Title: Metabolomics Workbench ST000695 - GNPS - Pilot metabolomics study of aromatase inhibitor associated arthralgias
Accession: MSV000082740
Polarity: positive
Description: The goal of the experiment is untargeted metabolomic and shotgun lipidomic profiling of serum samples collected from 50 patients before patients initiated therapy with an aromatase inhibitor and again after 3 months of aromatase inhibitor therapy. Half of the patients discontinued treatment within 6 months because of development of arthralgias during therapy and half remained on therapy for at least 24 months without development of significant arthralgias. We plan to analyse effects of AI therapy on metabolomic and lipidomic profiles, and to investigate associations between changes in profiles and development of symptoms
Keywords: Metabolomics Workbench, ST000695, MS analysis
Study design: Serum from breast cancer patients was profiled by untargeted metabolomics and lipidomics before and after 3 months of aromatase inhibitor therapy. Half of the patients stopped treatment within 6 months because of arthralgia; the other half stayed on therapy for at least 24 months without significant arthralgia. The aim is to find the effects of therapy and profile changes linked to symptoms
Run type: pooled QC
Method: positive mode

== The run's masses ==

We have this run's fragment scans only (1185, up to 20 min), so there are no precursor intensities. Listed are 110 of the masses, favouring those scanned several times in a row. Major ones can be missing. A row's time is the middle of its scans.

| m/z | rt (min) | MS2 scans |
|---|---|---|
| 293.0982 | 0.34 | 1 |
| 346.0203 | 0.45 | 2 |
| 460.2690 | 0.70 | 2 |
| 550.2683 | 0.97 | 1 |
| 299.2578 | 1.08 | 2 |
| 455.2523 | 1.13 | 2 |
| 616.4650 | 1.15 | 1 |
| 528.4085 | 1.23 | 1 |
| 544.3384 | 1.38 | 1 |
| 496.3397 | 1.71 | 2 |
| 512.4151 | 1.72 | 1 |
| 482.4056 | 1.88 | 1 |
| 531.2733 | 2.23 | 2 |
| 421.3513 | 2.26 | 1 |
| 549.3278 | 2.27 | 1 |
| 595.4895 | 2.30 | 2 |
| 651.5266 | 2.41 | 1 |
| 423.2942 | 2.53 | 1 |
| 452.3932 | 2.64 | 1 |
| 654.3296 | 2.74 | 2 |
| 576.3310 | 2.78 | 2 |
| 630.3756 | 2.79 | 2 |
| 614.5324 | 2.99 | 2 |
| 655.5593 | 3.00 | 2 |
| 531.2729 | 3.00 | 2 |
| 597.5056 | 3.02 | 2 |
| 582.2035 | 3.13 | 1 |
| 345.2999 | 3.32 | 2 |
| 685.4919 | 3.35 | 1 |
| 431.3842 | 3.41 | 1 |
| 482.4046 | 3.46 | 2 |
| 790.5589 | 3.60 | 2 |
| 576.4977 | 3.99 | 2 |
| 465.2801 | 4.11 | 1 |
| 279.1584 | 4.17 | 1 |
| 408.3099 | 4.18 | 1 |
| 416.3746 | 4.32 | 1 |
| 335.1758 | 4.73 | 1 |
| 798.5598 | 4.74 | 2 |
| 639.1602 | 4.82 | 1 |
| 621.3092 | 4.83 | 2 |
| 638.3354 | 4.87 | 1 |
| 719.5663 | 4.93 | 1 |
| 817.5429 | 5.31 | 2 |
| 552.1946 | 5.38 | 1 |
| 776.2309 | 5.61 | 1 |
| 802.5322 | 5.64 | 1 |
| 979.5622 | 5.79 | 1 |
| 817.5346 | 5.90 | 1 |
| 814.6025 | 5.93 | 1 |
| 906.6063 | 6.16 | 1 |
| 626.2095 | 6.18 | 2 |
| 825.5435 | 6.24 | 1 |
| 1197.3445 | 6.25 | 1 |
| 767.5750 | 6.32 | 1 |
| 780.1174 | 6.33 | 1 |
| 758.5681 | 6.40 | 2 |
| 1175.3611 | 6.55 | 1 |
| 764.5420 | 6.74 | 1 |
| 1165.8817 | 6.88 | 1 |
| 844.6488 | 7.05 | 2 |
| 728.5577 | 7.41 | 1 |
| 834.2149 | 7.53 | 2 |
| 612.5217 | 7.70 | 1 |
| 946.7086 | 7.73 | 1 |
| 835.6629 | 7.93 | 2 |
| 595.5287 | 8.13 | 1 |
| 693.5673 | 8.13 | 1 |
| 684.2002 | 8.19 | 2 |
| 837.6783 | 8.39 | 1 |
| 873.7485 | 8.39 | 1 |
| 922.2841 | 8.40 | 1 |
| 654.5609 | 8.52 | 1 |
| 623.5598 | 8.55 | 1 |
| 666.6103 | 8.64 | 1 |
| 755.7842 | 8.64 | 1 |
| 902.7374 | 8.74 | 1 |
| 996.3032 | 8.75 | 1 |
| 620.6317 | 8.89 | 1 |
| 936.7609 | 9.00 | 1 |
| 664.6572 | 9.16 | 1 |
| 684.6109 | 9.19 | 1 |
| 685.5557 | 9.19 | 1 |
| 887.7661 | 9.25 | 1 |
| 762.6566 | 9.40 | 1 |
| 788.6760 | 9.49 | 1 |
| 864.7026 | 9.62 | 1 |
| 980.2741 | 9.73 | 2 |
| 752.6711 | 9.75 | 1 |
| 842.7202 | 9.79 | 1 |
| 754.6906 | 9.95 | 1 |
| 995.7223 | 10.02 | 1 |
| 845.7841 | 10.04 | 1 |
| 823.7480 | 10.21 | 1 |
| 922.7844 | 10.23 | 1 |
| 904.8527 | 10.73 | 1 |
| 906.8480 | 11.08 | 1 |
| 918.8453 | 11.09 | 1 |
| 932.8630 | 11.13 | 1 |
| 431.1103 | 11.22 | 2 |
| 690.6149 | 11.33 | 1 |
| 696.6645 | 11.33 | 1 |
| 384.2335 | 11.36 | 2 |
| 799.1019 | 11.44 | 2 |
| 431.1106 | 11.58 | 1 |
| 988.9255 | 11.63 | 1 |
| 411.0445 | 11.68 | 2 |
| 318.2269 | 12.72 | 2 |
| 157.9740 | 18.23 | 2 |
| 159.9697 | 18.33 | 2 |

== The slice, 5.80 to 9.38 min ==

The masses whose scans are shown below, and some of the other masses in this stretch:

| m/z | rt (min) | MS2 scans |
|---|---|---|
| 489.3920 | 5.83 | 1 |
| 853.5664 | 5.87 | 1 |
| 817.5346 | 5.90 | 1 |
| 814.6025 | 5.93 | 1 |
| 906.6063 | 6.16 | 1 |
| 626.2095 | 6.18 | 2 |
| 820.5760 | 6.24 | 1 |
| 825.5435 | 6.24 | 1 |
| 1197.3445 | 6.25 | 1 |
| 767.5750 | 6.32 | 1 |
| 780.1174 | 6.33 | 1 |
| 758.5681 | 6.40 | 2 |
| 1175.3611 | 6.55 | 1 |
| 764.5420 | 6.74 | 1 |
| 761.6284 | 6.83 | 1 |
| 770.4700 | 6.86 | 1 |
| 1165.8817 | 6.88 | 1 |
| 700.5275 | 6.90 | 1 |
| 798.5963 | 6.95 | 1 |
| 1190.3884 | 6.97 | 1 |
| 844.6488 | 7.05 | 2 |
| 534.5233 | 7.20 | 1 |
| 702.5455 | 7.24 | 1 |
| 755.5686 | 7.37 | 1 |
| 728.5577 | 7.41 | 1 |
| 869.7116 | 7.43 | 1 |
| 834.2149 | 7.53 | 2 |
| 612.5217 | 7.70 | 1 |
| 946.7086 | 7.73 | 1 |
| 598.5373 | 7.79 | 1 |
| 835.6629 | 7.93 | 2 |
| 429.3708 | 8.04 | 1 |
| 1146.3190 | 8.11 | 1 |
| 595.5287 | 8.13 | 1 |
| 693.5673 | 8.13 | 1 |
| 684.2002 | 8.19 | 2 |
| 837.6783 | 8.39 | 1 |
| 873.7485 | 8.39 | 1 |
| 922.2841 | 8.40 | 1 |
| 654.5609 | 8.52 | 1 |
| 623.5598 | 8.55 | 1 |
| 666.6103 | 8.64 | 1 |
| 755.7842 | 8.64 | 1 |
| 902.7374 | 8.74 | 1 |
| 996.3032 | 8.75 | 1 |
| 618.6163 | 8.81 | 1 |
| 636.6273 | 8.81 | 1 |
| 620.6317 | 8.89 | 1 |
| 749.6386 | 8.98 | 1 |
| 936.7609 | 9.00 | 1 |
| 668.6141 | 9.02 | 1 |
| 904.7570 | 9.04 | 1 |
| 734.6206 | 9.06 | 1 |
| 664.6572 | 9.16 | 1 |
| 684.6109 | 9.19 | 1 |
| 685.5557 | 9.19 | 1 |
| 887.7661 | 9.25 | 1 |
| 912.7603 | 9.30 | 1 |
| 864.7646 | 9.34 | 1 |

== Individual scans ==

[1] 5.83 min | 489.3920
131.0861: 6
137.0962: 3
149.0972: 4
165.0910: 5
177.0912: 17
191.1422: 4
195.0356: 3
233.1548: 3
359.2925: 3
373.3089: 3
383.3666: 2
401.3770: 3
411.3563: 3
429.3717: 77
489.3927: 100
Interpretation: Composition C31H53O4+; not identified further.
Peaks: 131.0861 = C10H11+; 149.0972 = C10H13O+; 165.0910 = C10H13O2+; 177.0912 = C11H13O2+; 191.1422 = C13H19O+; 429.3717 = C29H49O2+; 489.3927 = precursor

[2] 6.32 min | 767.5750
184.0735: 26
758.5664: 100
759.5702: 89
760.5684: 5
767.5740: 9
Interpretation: Best ion formula, uncertain: C44H81NO7P+. What was isolated is the M+1 isotope of that ion.

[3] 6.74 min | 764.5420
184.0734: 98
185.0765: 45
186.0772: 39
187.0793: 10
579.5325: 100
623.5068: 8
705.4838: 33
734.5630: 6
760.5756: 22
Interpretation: Fragments are those of a phosphatidylserine. Mass fits PS 34:0, C40H78NO10P, as [M+H]+.
Peaks: 186.0772 = C8H12NO4+

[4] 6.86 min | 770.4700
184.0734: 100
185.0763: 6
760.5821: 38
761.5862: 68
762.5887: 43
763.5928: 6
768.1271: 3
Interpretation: [M+H]+ of PC 36:10, C44H68NO8P (rule-based lipid annotation).
Peaks: 184.0734 = C5H15NO4P+

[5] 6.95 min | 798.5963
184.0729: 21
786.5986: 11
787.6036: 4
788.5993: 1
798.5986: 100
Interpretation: Composition C45H85NO8P+; not identified further.
Peaks: 184.0729 = C5H15NO4P+; 798.5986 = precursor

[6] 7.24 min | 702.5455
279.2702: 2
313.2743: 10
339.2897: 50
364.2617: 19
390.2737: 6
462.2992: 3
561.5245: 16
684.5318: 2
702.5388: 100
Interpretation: C39H76NO7P, [M+H]+: PE O-34:2 or an isomer (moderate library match).
Peaks: 313.2743 = C19H37O3+; 339.2897 = C21H39O3+; 364.2617 = C18H39NO4P+; 702.5388 = precursor

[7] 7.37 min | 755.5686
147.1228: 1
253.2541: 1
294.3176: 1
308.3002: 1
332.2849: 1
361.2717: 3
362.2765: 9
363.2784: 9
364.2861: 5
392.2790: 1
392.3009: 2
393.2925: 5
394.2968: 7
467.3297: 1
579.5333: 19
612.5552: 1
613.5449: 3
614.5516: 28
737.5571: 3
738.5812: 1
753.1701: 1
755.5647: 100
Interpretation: Losses from the precursor: C2H8NO4P to 614.5516. Formula candidates: C42H80N2O7P+, score 0.36. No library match.

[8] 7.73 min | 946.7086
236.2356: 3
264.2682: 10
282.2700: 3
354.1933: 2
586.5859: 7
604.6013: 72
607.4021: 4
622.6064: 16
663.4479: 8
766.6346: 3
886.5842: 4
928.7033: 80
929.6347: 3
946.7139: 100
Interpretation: Losses from the precursor: H2O to 928.7033, C12H20O10 to 622.6064. No confident formula. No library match.

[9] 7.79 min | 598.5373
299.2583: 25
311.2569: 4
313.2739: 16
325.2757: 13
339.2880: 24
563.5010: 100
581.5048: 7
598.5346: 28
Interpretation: Level 3: DG 33:1 | C36H68O5 | [M+NH4]+. Sum composition; the individual chains are not resolved.
Peaks: 299.2583 = C18H35O3+; 311.2569 = C19H35O3+; 313.2739 = C19H37O3+; 325.2757 = C20H37O3+; 339.2880 = C21H39O3+; 563.5010 = C36H67O4+

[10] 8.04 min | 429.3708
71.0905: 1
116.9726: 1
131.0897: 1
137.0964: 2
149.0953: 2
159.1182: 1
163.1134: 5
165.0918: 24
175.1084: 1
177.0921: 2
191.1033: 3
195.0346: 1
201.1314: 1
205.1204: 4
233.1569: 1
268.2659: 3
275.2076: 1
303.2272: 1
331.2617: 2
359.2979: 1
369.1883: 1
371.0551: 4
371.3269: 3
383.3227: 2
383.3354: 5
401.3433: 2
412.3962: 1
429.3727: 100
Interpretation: Composition C29H49O2+; not identified further.
Peaks: 137.0964 = C9H13O+; 149.0953 = C10H13O+; 163.1134 = C11H15O+; 165.0918 = C10H13O2+; 177.0921 = C11H13O2+; 331.2617 = C22H35O2+; 359.2979 = C24H39O2+; 401.3433 = C27H45O2+; 429.3727 = precursor

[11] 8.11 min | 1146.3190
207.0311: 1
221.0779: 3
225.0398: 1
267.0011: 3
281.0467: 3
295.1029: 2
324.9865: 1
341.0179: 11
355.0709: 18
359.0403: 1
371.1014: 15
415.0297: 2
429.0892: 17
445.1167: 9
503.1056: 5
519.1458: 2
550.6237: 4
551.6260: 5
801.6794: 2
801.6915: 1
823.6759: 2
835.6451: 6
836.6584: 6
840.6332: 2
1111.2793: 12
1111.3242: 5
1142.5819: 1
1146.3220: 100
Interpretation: Likely siloxane background ion.

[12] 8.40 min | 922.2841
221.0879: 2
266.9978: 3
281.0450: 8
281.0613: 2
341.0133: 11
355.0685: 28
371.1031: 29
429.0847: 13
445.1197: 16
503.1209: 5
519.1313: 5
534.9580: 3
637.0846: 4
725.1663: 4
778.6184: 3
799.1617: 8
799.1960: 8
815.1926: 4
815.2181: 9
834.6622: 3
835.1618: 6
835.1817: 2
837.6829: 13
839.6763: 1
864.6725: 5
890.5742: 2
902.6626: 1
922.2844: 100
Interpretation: Likely siloxane background ion.

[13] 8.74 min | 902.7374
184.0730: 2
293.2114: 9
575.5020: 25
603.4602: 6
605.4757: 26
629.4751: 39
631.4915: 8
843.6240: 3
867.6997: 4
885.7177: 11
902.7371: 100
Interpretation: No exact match. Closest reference: TG 50:4;O2 ([M+NH4]+ 876.7287), shifted by +26.0157 (+C2H2). So [M+NH4]+ of C55H96O8. Likely change: C2H2 more (two carbons and a double bond). The link is tentative.
Peaks: 293.2114 = C18H29O3+; 575.5020 = C37H67O4+; 603.4602 = C37H63O6+; 605.4757 = C37H65O6+; 629.4751 = C39H65O6+; 631.4915 = C39H67O6+; 885.7177 = C55H97O8+; 902.7371 = precursor

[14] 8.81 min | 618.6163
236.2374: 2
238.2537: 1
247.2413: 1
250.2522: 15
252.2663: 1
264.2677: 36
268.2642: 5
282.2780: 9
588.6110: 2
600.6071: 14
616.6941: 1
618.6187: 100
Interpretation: Composition C41H80NO2+; not identified further. Likely class: Sphingolipids.
Peaks: 236.2374 = C16H30N+; 250.2522 = C17H32N+; 264.2677 = C18H34N+; 268.2642 = C17H34NO+; 282.2780 = C18H36NO+; 588.6110 = C40H78NO+; 600.6071 = C41H78NO+; 618.6187 = precursor

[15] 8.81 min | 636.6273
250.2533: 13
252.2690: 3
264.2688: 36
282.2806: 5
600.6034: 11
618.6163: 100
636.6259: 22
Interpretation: ceramide; Cer 41:1;O2; C41H81NO3; [M+H]+. Only the total of carbons and double bonds is known.
Peaks: 250.2533 = C17H32N+; 264.2688 = C18H34N+; 282.2806 = C18H36NO+; 618.6163 = C41H80NO2+; 636.6259 = precursor

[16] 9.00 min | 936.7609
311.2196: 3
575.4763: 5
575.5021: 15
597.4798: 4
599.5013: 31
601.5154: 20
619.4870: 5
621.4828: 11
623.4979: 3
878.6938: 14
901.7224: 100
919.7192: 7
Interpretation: Best ion formula, uncertain: C59H102NO7+.

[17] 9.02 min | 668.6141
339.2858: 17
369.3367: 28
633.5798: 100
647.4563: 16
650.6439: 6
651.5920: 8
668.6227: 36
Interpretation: C41H82NO5+; most likely C41H78O5 as [M+NH4]+. No structure assigned. Likely class: Glycerolipids.
Peaks: 369.3367 = C23H45O3+; 633.5798 = C41H77O4+; 651.5920 = C41H79O5+; 668.6227 = precursor

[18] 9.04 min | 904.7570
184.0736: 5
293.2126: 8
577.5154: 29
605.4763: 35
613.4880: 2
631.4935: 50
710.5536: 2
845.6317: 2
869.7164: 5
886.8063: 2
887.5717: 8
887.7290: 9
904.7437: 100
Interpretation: Level 3: C55H98O8 | [M+NH4]+ | TG 52:4;O2 or isomer.
Peaks: 293.2126 = C18H29O3+; 605.4763 = C37H65O6+; 631.4935 = C39H67O6+

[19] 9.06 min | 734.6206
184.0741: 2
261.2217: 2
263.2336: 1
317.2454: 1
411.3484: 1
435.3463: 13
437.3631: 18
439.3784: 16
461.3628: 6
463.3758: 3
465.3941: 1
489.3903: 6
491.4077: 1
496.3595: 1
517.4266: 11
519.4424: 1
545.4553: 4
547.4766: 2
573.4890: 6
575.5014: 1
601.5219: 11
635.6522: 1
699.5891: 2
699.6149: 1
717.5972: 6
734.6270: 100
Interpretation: Best ion formula, uncertain: C45H84NO6+.
Peaks: 261.2217 = C18H29O+; 411.3484 = C25H47O4+; 435.3463 = C27H47O4+; 437.3631 = C27H49O4+; 439.3784 = C27H51O4+; 461.3628 = C29H49O4+; 491.4077 = C31H55O4+; 517.4266 = C33H57O4+; 519.4424 = C33H59O4+; 545.4553 = C35H61O4+; 547.4766 = C35H63O4+; 573.4890 = C37H65O4+; 575.5014 = C37H67O4+; 601.5219 = C39H69O4+; 699.5891 = C45H79O5+; 734.6270 = precursor

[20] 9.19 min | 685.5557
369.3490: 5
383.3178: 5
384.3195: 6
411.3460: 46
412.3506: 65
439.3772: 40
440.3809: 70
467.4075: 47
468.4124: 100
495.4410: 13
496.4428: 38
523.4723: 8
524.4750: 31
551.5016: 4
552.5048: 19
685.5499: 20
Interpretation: Best ion formula, uncertain: C45H74NaO3+. Another ion of the same compound would help confirm this. Much of the strong signal is not assigned to this ion.

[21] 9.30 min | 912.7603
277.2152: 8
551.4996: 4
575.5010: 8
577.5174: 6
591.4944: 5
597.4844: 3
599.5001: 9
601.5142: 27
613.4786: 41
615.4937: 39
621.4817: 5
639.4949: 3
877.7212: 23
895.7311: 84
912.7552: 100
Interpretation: Formula only (level 4): ion C57H102NO7+; adduct uncertain.
Peaks: 277.2152 = C18H29O2+; 575.5010 = C37H67O4+; 577.5174 = C37H69O4+

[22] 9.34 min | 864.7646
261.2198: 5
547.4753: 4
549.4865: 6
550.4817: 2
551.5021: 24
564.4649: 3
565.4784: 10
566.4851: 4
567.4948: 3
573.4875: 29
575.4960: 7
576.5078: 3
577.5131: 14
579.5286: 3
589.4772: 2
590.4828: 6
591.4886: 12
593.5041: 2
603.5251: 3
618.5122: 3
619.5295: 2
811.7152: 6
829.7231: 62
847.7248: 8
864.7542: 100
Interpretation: Best ion formula, uncertain: C53H102NO7+.

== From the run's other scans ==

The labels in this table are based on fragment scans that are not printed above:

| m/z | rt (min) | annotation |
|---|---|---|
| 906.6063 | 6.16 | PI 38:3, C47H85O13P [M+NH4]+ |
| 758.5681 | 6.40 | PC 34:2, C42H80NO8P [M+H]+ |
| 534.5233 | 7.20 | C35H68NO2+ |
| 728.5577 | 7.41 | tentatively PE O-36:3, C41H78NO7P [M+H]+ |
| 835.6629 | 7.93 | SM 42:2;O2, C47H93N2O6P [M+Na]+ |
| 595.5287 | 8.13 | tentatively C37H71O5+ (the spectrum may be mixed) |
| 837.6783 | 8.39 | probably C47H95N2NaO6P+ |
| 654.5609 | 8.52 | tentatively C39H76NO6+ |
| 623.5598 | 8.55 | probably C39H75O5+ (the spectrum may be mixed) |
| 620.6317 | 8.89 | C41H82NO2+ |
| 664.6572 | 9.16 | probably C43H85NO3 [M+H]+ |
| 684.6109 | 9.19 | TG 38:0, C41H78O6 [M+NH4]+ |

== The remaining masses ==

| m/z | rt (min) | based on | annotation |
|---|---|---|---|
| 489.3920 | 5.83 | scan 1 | C31H53O4+ |
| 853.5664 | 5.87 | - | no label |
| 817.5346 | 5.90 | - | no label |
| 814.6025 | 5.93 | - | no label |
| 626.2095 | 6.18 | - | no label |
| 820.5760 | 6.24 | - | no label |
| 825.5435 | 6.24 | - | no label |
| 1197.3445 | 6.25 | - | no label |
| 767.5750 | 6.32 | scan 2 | perhaps an isotope peak of C44H81NO7P+ |
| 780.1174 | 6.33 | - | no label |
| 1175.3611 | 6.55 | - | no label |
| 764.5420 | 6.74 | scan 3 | PS 34:0, C40H78NO10P [M+H]+ |
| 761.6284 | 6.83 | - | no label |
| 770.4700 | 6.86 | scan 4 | PC 36:10, C44H68NO8P [M+H]+ |
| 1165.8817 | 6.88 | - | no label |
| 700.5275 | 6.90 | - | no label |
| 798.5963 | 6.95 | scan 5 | C45H85NO8P+ |
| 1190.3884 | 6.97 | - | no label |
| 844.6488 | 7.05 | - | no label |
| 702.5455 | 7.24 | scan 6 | tentatively PE O-34:2 or an isomer, C39H76NO7P [M+H]+ |
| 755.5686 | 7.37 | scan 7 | no label |
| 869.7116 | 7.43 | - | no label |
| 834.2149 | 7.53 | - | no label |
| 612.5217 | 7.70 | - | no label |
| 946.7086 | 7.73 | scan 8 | no label |
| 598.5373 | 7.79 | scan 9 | DG 33:1, C36H68O5 [M+NH4]+ |
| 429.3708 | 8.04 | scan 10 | C29H49O2+ |
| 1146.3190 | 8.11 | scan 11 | probably a siloxane background ion |
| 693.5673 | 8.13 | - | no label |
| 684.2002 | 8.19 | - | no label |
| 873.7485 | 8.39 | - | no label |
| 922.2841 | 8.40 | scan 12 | probably a siloxane background ion |
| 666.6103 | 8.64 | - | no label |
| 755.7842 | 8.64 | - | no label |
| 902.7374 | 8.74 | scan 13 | probably C55H96O8 [M+NH4]+ |
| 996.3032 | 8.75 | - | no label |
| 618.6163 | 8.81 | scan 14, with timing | probably [M+H-H2O]+ of the molecule that gives 636.6273 (Cer 41:1;O2) |
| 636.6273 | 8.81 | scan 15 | Cer 41:1;O2, C41H81NO3 [M+H]+ |
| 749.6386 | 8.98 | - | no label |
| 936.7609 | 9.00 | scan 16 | tentatively C59H102NO7+ |
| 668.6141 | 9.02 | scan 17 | probably C41H78O5 [M+NH4]+ |
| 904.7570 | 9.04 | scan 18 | tentatively TG 52:4;O2 or an isomer, C55H98O8 [M+NH4]+ |
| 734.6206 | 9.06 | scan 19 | tentatively C45H84NO6+ |
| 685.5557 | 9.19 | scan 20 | tentatively C45H74NaO3+ (the spectrum may be mixed) |
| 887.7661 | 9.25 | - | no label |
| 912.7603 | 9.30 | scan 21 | C57H102NO7+ |
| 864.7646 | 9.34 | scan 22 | tentatively C53H102NO7+ |

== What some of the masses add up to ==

- At 8.81 min, 2 masses probably come from one molecule, Cer 41:1;O2 (C41H81NO3): 636.6273 [M+H]+ and 618.6163 [M+H-H2O]+.